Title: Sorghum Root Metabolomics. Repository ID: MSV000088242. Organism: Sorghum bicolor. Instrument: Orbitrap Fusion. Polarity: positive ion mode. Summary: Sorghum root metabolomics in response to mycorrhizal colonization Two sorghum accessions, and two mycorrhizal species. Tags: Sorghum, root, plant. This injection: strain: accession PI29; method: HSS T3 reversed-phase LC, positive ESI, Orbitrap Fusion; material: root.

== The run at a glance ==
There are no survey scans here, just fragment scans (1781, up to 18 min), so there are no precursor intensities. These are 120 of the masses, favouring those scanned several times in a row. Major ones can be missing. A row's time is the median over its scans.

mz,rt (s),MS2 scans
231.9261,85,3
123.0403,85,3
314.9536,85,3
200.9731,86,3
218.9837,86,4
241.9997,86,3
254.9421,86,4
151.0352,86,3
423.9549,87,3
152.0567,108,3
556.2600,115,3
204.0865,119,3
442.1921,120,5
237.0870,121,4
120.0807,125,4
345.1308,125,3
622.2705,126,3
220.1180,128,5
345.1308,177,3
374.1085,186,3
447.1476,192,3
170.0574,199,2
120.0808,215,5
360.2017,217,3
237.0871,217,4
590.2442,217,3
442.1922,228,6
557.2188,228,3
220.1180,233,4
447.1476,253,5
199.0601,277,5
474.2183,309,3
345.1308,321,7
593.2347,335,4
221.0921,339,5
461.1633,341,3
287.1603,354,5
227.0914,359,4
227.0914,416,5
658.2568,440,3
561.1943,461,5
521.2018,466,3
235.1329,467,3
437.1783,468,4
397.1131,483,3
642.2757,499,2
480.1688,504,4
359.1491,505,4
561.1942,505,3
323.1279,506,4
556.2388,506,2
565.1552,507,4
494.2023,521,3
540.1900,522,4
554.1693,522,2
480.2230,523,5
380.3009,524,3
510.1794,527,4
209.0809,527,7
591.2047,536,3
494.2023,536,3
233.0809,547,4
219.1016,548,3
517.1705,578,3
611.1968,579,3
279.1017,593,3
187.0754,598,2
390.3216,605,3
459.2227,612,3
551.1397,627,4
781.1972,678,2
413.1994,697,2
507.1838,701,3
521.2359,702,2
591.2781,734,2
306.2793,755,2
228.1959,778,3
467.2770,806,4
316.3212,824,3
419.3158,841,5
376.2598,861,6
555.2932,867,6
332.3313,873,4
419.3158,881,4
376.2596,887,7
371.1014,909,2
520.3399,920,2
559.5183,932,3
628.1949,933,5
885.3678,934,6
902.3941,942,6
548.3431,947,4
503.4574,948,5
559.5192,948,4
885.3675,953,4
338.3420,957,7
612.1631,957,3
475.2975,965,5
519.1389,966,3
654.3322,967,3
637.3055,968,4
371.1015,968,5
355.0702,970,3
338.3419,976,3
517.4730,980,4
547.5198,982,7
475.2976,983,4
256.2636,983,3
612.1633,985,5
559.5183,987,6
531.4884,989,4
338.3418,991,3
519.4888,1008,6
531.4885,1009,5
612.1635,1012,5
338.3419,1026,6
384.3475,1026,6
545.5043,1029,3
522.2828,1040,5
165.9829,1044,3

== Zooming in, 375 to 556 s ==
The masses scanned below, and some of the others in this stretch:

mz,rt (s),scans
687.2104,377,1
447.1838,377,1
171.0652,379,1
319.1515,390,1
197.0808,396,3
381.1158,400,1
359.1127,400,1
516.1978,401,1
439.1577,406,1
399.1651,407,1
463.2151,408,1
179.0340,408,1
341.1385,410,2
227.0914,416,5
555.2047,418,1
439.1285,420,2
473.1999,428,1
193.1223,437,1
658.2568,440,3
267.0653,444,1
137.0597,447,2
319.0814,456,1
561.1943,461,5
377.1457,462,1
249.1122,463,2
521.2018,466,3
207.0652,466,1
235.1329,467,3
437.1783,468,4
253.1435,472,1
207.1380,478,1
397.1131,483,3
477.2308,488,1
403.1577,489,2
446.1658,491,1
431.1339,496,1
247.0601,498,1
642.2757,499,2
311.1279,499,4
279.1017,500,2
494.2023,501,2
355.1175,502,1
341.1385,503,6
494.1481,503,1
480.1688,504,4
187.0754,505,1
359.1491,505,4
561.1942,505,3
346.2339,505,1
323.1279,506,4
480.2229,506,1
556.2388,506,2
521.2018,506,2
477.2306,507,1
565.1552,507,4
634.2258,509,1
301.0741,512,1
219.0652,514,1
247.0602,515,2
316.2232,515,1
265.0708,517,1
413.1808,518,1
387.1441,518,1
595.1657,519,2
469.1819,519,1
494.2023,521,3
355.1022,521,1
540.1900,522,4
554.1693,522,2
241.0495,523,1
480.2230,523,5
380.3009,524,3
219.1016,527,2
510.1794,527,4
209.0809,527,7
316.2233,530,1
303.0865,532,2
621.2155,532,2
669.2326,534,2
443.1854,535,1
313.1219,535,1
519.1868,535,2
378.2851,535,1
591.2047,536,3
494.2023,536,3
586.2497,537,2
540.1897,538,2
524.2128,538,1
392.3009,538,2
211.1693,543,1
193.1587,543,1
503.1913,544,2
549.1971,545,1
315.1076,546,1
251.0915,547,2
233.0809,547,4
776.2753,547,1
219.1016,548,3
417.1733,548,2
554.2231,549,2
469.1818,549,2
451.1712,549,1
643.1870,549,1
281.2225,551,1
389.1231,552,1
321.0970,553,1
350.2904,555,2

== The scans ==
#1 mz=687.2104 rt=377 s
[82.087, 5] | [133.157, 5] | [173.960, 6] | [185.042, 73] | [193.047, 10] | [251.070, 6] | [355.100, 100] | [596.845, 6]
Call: Fragment formulas: 251.070 C16H11O3+, 193.047 C8H10NaO4+, 185.042 C6H10NaO5+. Tentative composition C28H40NaO18+.

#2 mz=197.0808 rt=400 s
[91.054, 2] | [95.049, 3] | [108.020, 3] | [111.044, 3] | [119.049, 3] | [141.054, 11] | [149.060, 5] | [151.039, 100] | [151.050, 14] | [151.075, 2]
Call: Losses from the precursor: C2H6O to 151.039. Assigned ions: 151.039 C8H7O3+, 149.060 C9H9O2+, 141.054 C7H9O3+. Tentatively beta-Hydroxypropiovanillone, COc1cc(C(=O)CCO)ccc1O (C10H12O4, [M+H]+). Class: Organooxygen compounds.
Chance of each structure for C10H12O4 [M+H]+: beta-Hydroxypropiovanillone, COc1cc(C(=O)CCO)ccc1O 0.68; Ethyl vanillate, CCOC(=O)c1ccc(O)c(OC)c1 0.04; other 0.28

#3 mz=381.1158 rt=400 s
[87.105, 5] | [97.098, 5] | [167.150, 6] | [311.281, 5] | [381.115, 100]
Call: Tentative composition C16H22NaO9+. Another ion of the same compound would help confirm this.

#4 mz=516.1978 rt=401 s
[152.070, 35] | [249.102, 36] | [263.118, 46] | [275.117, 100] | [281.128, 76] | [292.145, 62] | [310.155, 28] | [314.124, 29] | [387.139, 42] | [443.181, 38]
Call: Assigned ions: 387.139 C16H23N2O9+, 281.128 C17H17N2O2+, 275.117 C18H15N2O+, 263.118 C17H15N2O+, 249.102 C16H13N2O+, 152.070 C8H10NO2+. Likely formula C25H29N3O9 ([M+H]+, ion C25H30N3O9+).
Chance of each structure for C25H29N3O9 [M+H]+: Cc1ncc(COC2OC(CO)C(O)C(O)C2O)c(C2NC(C(=O)O)Cc3c2[nH]c2ccccc32)c1O (in silico) 0.21; other 0.79

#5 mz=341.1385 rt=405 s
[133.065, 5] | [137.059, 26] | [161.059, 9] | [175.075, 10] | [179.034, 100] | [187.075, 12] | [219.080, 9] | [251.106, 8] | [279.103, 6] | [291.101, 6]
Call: Peaks explained: 187.075 C12H11O2+, 179.034 C9H7O4+, 175.075 C11H11O2+, 137.059 C8H9O2+. Likely formula C20H20O5 ([M+H]+, ion C20H21O5+).

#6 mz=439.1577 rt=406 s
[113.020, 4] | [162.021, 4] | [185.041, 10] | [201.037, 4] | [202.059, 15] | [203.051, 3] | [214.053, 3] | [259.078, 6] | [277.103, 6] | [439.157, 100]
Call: Losses from the precursor: C6H10O5 to 277.103. Assigned ions: 277.103 C13H18NaO5+, 259.078 C9H16NaO7+, 201.037 C6H10NaO6+, 185.041 C6H10NaO5+. Tentatively COc1cc(C=CCO)ccc1OC(CO)COC1OC(CO)C(O)C(O)C1O or a related isomer (C19H28O10, [M+Na]+).
Chance of each structure for C19H28O10 [M+Na]+: COc1cc(C=CCO)ccc1OC(CO)COC1OC(CO)C(O)C(O)C1O 0.41; other 0.59

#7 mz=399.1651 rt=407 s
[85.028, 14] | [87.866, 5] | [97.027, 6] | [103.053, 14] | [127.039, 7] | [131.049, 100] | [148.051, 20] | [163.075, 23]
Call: Tentatively COc1cc(C=CCO)ccc1OC(CO)COC1OC(CO)C(O)C(O)C1O or a related isomer (C19H28O10, [M+H-H2O]+).
Chance of each structure for C19H28O10 [M+H-H2O]+: COc1cc(C=CCO)ccc1OC(CO)COC1OC(CO)C(O)C(O)C1O 0.14; COc1cc(C=CCOC(CO)COC2OC(CO)C(O)C(O)C2O)ccc1O 0.04; other 0.82

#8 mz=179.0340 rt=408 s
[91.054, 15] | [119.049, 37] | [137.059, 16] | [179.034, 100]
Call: Likely formula C9H6O4 ([M+H]+, ion C9H7O4+).
Chance of each structure for C9H6O4 [M+H]+: cyclopenta[c]pyran-4-carboperoxoic acid, O=C(OO)c1cocc2cccc1-2 0.10; 4-oxo-1H-2,3-benzodioxine-6-carbaldehyde, O=Cc1ccc2c(c1)C(=O)OOC2 0.05; other 0.85

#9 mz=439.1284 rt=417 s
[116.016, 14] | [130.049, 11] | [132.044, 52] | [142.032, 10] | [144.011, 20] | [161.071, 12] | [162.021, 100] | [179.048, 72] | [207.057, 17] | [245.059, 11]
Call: Assigned ions: 207.057 C10H11N2OS+, 162.021 C5H8NO3S+, 144.011 C5H6NO2S+, 132.044 C8H6NO+. Likely formula C18H22N4O7S ([M+H]+, ion C18H23N4O7S+). Class: Carboxylic acids and derivatives.

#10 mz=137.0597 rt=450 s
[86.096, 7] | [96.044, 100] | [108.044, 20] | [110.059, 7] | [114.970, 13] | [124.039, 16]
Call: Likely formula C8H8O2 ([M+H]+, ion C8H9O2+). Some main peaks are unassigned, so the spectrum may be mixed.

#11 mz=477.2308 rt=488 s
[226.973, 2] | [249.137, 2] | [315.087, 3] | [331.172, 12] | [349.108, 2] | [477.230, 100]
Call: Likely formula C20H38O11 ([M+Na]+, ion C20H38NaO11+). Class: Fatty Acyls.
Chance of each structure for C20H38O11 [M+Na]+: CC(C)C(CCOC1OC(COC2OC(C)C(O)C(O)C2O)C(O)C(O)C1O)C(C)O 0.08; CCC(CCOC1OC(COC2OC(C)C(O)C(O)C2O)C(O)C(O)C1O)C(C)(C)O (in silico) 0.03; other 0.89

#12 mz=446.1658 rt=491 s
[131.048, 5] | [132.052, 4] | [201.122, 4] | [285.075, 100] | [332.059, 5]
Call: Fragments: 332.059 C12H14NO10+, 285.075 C16H13O5+, 131.048 C9H7O+. Tentative composition C19H28NO11+.

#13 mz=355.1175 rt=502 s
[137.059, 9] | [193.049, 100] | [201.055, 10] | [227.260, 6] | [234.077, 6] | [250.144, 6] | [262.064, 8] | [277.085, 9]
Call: Fragments: 201.055 C12H9O3+, 193.049 C10H9O4+, 137.059 C8H9O2+. Composition C20H19O6+; not identified further.
Chance of each structure: COc1cc(C2Oc3c(OC)cc(C=CC=O)cc3C2C=O)ccc1O as [M+H]+ 0.07; COC(=O)C=Cc1ccc2c(c1)OC(CO)C(c1ccc(O)c(OC)c1)O2 as [M+H-H2O]+ 0.06; other 0.87

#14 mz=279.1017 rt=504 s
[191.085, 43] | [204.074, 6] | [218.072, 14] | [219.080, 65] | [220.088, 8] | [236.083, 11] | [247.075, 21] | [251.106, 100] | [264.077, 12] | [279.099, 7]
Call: Fragment formulas: 251.106 C17H15O2+, 219.080 C16H11O+. Composition C18H15O3+; not identified further.

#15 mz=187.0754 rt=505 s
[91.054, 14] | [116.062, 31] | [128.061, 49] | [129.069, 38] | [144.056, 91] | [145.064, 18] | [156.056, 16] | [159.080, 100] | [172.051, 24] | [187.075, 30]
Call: Fragments: 159.080 C11H11O+, 145.064 C10H9O+, 129.069 C10H9+, 91.054 C7H7+. Composition C12H11O2+; not identified further.

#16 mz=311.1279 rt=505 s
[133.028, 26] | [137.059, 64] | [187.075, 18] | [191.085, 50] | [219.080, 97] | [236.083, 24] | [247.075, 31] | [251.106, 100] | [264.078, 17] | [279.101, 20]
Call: Fragment formulas: 251.106 C17H15O2+, 219.080 C16H11O+, 191.085 C15H11+, 137.059 C8H9O2+. Composition C19H19O4+; not identified further.

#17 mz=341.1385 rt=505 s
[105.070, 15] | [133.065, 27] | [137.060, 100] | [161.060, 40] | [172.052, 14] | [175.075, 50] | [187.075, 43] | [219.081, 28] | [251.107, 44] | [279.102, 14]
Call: Fragment formulas: 187.075 C12H11O2+, 175.075 C11H11O2+, 161.060 C10H9O2+, 137.060 C8H9O2+. Composition C20H21O5+; not identified further.
Chance of each structure for C20H22O6 [M+H-H2O]+: Dehydrodiconiferyl alcohol, COc1cc(C2Oc3c(OC)cc(C=CCO)cc3C2CO)ccc1O 0.09; COc1cc(C2Oc3cc(C=CCO)cc(OC)c3C2CO)ccc1O 0.03; other 0.88

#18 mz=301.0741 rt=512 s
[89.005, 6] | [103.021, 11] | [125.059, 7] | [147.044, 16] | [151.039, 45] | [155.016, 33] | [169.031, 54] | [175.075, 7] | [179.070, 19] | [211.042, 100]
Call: Peaks explained: 211.042 C10H11O3S+, 179.070 C10H11O3+, 169.031 C8H9O2S+, 155.016 C7H7O2S+, 151.039 C8H7O3+, 147.044 C9H7O2+. Likely formula C13H16O6S ([M+H]+, ion C13H17O6S+).
Chance of each structure for C13H16O6S [M+H]+: COc1cc(C(=O)CCSCC(O)C(=O)O)ccc1O (in silico) 0.22; other 0.78

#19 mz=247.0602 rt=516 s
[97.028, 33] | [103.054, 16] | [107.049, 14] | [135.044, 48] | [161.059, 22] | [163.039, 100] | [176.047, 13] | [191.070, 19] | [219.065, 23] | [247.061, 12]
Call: Peaks explained: 163.039 C9H7O3+, 135.044 C8H7O2+. Composition C13H11O5+; not identified further.

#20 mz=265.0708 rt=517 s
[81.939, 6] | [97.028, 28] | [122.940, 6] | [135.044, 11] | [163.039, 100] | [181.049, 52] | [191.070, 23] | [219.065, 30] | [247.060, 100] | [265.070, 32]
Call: Composition C13H13O6+; not identified further.

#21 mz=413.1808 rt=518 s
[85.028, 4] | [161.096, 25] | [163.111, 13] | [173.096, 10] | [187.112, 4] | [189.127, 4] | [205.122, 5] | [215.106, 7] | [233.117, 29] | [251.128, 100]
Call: Fragments: 251.128 C14H19O4+, 233.117 C14H17O3+, 161.096 C11H13O+. Likely formula C20H28O9 ([M+H]+, ion C20H29O9+).

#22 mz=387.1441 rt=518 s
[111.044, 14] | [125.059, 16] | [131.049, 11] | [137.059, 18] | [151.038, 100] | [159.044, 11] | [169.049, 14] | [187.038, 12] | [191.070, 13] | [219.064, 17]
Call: Fragments: 219.064 C12H11O4+, 151.038 C8H7O3+, 137.059 C8H9O2+, 125.059 C7H9O2+. Likely formula C21H22O7 ([M+H]+, ion C21H23O7+).

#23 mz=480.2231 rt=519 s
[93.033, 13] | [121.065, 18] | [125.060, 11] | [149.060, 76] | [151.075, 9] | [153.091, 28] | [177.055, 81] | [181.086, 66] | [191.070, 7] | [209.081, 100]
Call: Assigned ions: 209.081 C11H13O4+, 181.086 C10H13O3+, 177.055 C10H9O3+, 149.060 C9H9O2+. Likely formula C24H30O9 ([M+NH4]+, ion C24H34NO9+).

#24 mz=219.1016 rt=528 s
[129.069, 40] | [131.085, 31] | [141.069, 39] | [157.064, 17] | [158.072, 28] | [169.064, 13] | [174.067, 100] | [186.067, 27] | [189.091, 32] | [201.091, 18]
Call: Assigned ions: 201.091 C13H13O2+, 189.091 C12H13O2+, 157.064 C11H9O+, 141.069 C11H9+, 131.085 C10H11+, 129.069 C10H9+. Composition C13H15O3+; not identified further.

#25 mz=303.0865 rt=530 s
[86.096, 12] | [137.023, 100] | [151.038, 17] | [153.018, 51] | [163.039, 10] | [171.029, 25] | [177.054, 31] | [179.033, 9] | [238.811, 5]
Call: Assigned ions: 177.054 C10H9O3+, 171.029 C7H7O5+, 153.018 C7H5O4+, 137.023 C7H5O3+. Best formula C16H14O6 as [M+H]+; not identified further.

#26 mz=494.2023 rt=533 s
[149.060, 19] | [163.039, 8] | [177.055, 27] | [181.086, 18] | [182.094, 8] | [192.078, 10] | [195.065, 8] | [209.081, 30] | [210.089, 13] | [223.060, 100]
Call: Fragment formulas: 223.060 C11H11O5+, 209.081 C11H13O4+. Likely formula C24H28O10 ([M+NH4]+, ion C24H32NO10+).
Chance of each structure for C24H28O10 [M+NH4]+: COc1cc(C(=O)C(COC(C)=O)Oc2c(OC)cc(C)cc2OC)cc(OC)c1OC(C)=O 0.08; COc1cc(C(OC(C)=O)C(C)Oc2c(OC)cc(C=CC(=O)O)cc2OC)cc(OC)c1O (in silico) 0.04; other 0.88

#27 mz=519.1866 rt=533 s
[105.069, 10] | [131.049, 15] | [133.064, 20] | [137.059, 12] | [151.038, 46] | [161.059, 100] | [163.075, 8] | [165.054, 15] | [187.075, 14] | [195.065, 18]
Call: Fragment formulas: 195.065 C10H11O4+, 165.054 C9H9O3+, 161.059 C10H9O2+, 151.038 C8H7O3+, 133.064 C9H9O+, 131.049 C9H7O+. Composition C26H31O11+; not identified further.

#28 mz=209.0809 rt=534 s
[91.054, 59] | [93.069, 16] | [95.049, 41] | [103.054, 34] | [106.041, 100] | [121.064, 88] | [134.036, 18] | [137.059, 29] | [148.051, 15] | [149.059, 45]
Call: Fragments: 149.059 C9H9O2+, 137.059 C8H9O2+, 121.064 C8H9O+, 103.054 C8H7+, 95.049 C6H7O+, 91.054 C7H7+. Composition C11H13O4+; not identified further.

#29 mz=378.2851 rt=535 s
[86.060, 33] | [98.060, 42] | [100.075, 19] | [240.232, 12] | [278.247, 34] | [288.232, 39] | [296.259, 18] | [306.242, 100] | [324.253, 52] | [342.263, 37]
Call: Likely formula C19H39NO6 ([M+H]+, ion C19H40NO6+).
Chance of each structure for C19H39NO6 [M+H]+: OCCCCC(O)CCCCCCCCC(O)C1NC(CO)C(O)C1O (in silico) 0.06; OCCCC(O)CCCCCCCCCC(O)C1NC(CO)C(O)C1O (in silico) 0.04; other 0.90

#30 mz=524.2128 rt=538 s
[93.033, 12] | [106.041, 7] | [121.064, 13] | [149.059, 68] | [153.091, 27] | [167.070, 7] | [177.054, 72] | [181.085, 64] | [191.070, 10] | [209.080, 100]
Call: Fragments: 209.080 C11H13O4+, 177.054 C10H9O3+, 149.059 C9H9O2+. Composition C25H34NO11+; not identified further.

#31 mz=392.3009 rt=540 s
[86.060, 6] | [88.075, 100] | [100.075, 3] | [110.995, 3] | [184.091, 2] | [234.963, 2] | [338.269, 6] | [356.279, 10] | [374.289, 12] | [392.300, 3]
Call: Fragments: 374.289 C20H40NO5+, 356.279 C20H38NO4+, 88.075 C4H10NO+, 86.060 C4H8NO+. Likely formula C20H41NO6 ([M+H]+, ion C20H42NO6+).

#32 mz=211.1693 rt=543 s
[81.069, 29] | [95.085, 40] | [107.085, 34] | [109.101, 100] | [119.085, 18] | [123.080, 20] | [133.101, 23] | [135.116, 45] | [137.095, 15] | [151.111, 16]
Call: Fragments: 135.116 C10H15+, 109.101 C8H13+. Composition C13H23O2+; not identified further.

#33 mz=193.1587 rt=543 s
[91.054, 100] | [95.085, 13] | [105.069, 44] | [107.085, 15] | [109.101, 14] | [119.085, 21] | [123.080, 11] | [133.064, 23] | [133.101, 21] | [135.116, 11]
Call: Peaks explained: 133.101 C10H13+, 119.085 C9H11+, 109.101 C8H13+, 107.085 C8H11+, 105.069 C8H9+, 91.054 C7H7+. Composition C13H21O+; not identified further.

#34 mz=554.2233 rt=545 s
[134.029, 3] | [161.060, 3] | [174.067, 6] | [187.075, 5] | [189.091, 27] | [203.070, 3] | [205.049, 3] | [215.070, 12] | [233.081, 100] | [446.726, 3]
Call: Fragments: 233.081 C13H13O4+, 215.070 C13H11O3+, 189.091 C12H13O2+, 187.075 C12H11O2+. Likely formula C26H32O12 ([M+NH4]+, ion C26H36NO12+). Class: Lignan glycosides.

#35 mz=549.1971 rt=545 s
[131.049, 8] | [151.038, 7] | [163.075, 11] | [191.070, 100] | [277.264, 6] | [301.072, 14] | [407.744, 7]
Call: Assigned ions: 191.070 C11H11O3+, 163.075 C10H11O2+, 151.038 C8H7O3+, 131.049 C9H7O+. Tentative composition C27H33O12+.
Chance of each structure for C27H34O13 [M+H-H2O]+: COc1ccc(C=CC(=O)OC2C(OC3OC=C(C(=O)O)C4CC(O)C(C)C34)OC(CO)C(O)C2O)cc1OC 0.12; other 0.88

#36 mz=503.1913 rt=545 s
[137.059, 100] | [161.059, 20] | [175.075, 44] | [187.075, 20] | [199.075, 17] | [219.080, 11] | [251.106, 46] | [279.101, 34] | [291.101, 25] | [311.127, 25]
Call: Assigned product ions: 279.101 C18H15O3+, 251.106 C17H15O2+, 175.075 C11H11O2+, 137.059 C8H9O2+. Composition C26H31O10+; not identified further.

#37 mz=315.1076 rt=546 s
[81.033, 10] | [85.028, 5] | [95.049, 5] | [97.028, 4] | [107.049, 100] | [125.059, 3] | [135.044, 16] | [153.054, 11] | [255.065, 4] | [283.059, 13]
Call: Assigned product ions: 153.054 C8H9O3+, 135.044 C8H7O2+, 107.049 C7H7O+, 81.033 C5H5O+. Likely formula C14H18O8 ([M+H]+, ion C14H19O8+).

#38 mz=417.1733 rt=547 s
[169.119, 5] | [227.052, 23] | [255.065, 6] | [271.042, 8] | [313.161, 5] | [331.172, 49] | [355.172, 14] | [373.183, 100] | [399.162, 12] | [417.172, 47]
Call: Peaks explained: 373.183 C16H30NaO8+, 331.172 C14H28NaO7+. Likely formula C17H30O10 ([M+Na]+, ion C17H30NaO10+). Class: Fatty Acyls.

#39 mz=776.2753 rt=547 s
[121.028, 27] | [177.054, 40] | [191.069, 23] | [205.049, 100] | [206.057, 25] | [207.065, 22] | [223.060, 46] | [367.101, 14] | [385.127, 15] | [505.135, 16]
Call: Assigned ions: 223.060 C11H11O5+, 205.049 C11H9O4+, 177.054 C10H9O3+. Likely formula C37H42O17 ([M+NH4]+, ion C37H46NO17+).

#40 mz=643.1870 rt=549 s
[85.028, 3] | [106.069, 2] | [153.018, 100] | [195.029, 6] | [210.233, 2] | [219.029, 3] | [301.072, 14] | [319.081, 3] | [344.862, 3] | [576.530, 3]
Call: Composition C28H35O17+; not identified further.

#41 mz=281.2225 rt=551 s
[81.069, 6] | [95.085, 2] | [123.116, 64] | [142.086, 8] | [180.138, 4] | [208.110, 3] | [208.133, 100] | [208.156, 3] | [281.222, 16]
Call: Fragments: 208.133 C12H18NO2+, 142.086 C7H12NO2+, 123.116 C9H15+. Likely formula C16H28N2O2 ([M+H]+, ion C16H29N2O2+).
Chance of each structure for C16H28N2O2 [M+H]+: CC(C)C1CC(=O)N(C2CC(C)(C)NC(C)(C)C2)C1=O 0.23; CCCC1CC(=O)N(C2CC(C)(C)NC(C)(C)C2)C1=O 0.08; other 0.69

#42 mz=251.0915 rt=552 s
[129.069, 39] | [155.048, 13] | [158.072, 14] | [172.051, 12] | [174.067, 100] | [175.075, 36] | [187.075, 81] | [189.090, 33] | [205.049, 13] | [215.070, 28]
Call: Assigned ions: 187.075 C12H11O2+, 175.075 C11H11O2+, 129.069 C10H9+. Likely formula C13H14O5 ([M+H]+, ion C13H15O5+).

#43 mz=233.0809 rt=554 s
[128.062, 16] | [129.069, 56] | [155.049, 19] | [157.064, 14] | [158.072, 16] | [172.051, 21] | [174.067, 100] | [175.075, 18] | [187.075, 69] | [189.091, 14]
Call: Appears at about the same time as scan 42, and together they fit one molecule, C13H14O5, as [M+H]+ there and [M+H-H2O]+ here. That would make the ion C13H13O4+.

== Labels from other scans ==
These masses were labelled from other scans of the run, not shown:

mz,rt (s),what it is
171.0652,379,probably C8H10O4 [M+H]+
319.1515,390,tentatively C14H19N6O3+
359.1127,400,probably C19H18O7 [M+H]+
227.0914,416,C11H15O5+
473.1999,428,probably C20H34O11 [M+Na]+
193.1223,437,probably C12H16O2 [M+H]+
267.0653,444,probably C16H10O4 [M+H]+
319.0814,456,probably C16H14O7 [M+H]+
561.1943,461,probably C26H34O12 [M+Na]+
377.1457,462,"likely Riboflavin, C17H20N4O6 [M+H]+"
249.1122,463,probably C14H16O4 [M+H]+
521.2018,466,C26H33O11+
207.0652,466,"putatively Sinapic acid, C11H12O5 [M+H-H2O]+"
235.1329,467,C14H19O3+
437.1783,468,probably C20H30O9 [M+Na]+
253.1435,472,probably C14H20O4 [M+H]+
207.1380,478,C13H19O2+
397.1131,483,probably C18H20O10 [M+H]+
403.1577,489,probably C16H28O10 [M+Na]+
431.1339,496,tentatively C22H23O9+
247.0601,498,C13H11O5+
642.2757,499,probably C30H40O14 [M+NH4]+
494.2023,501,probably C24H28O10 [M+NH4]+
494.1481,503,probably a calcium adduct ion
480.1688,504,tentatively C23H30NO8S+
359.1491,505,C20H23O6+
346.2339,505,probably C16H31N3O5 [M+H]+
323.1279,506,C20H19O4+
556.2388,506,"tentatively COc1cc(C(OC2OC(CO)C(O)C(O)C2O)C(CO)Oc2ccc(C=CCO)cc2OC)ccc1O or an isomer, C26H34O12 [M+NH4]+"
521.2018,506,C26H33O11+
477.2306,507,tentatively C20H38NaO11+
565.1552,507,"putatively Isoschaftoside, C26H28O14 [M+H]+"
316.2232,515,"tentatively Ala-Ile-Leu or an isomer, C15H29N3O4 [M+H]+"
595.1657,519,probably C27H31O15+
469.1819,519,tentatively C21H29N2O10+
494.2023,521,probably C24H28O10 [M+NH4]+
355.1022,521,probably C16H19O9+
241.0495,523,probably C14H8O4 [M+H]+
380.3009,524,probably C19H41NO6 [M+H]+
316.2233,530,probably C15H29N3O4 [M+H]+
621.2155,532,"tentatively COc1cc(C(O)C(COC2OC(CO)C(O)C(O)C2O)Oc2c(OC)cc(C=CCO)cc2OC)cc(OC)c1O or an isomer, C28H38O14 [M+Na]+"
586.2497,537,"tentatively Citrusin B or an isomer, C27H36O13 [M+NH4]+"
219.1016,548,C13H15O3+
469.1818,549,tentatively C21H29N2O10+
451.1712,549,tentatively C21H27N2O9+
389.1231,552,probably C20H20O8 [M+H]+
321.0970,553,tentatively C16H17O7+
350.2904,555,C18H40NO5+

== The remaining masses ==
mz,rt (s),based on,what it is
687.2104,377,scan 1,tentatively C28H40NaO18+
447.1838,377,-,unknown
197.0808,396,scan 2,"tentatively beta-Hydroxypropiovanillone, C10H12O4 [M+H]+"
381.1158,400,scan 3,tentatively C16H22NaO9+
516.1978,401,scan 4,probably C25H29N3O9 [M+H]+
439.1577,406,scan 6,"tentatively COc1cc(C=CCO)ccc1OC(CO)COC1OC(CO)C(O)C(O)C1O or an isomer, C19H28O10 [M+Na]+"
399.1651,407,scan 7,"tentatively COc1cc(C=CCO)ccc1OC(CO)COC1OC(CO)C(O)C(O)C1O or an isomer, C19H28O10 [M+H-H2O]+"
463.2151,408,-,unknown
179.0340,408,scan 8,probably C9H6O4 [M+H]+
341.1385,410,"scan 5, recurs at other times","probably C20H20O5 [M+H]+ (perhaps background, or a peak's tail)"
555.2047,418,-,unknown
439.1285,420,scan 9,probably C18H22N4O7S [M+H]+
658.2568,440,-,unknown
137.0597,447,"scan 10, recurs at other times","probably C8H8O2 [M+H]+ (the spectrum may be mixed) (perhaps background, or a peak's tail)"
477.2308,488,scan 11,probably C20H38O11 [M+Na]+
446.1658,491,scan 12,tentatively C19H28NO11+
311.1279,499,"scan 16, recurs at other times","C19H19O4+ (perhaps background, or a peak's tail)"
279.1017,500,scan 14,C18H15O3+
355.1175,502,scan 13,C20H19O6+
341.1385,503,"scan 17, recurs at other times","C20H21O5+ (perhaps background, or a peak's tail)"
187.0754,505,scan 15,C12H11O2+
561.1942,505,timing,probably [M+Na]+ of the molecule that gives 556.2388 (C26H34O12)
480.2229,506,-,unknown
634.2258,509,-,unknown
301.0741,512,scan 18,probably C13H16O6S [M+H]+
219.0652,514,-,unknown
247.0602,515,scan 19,C13H11O5+
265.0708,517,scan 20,C13H13O6+
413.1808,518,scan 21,probably C20H28O9 [M+H]+
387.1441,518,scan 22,probably C21H22O7 [M+H]+
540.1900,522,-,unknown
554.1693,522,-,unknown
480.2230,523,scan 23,probably C24H30O9 [M+NH4]+
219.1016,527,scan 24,C13H15O3+
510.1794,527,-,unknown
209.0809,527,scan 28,C11H13O4+
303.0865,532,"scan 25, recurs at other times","probably C16H14O6 [M+H]+ (perhaps background, or a peak's tail)"
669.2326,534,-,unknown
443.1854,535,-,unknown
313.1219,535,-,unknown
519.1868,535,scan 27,C26H31O11+
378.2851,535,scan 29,probably C19H39NO6 [M+H]+
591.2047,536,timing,probably [M+Na]+ of the molecule that gives 586.2497 (tentatively Citrusin B or an isomer)
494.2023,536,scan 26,probably C24H28O10 [M+NH4]+
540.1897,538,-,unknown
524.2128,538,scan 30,C25H34NO11+
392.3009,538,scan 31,probably C20H41NO6 [M+H]+
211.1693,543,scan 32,C13H23O2+
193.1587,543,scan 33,C13H21O+
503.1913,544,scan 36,C26H31O10+
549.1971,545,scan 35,tentatively C27H33O12+
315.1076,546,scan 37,probably C14H18O8 [M+H]+
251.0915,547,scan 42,probably C13H14O5 [M+H]+
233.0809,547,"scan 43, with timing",probably [M+H-H2O]+ of the molecule that gives 251.0915 (C13H14O5)
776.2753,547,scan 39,probably C37H42O17 [M+NH4]+
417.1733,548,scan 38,probably C17H30O10 [M+Na]+
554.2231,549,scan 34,probably C26H32O12 [M+NH4]+
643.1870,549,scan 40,C28H35O17+
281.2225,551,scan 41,probably C16H28N2O2 [M+H]+

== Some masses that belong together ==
- At 506 s, 2 masses probably come from one molecule, tentatively COc1cc(C(OC2OC(CO)C(O)C(O)C2O)C(CO)Oc2ccc(C=CCO)cc2OC)ccc1O or an isomer (C26H34O12): 556.2388 [M+NH4]+ and 561.1942 [M+Na]+.
- At 537 s, 2 masses probably come from one molecule, tentatively Citrusin B or an isomer (C27H36O13): 586.2497 [M+NH4]+ and 591.2047 [M+Na]+.
- At 547 s, 2 masses probably come from one molecule, C13H14O5: 251.0915 [M+H]+ and 233.0809 [M+H-H2O]+.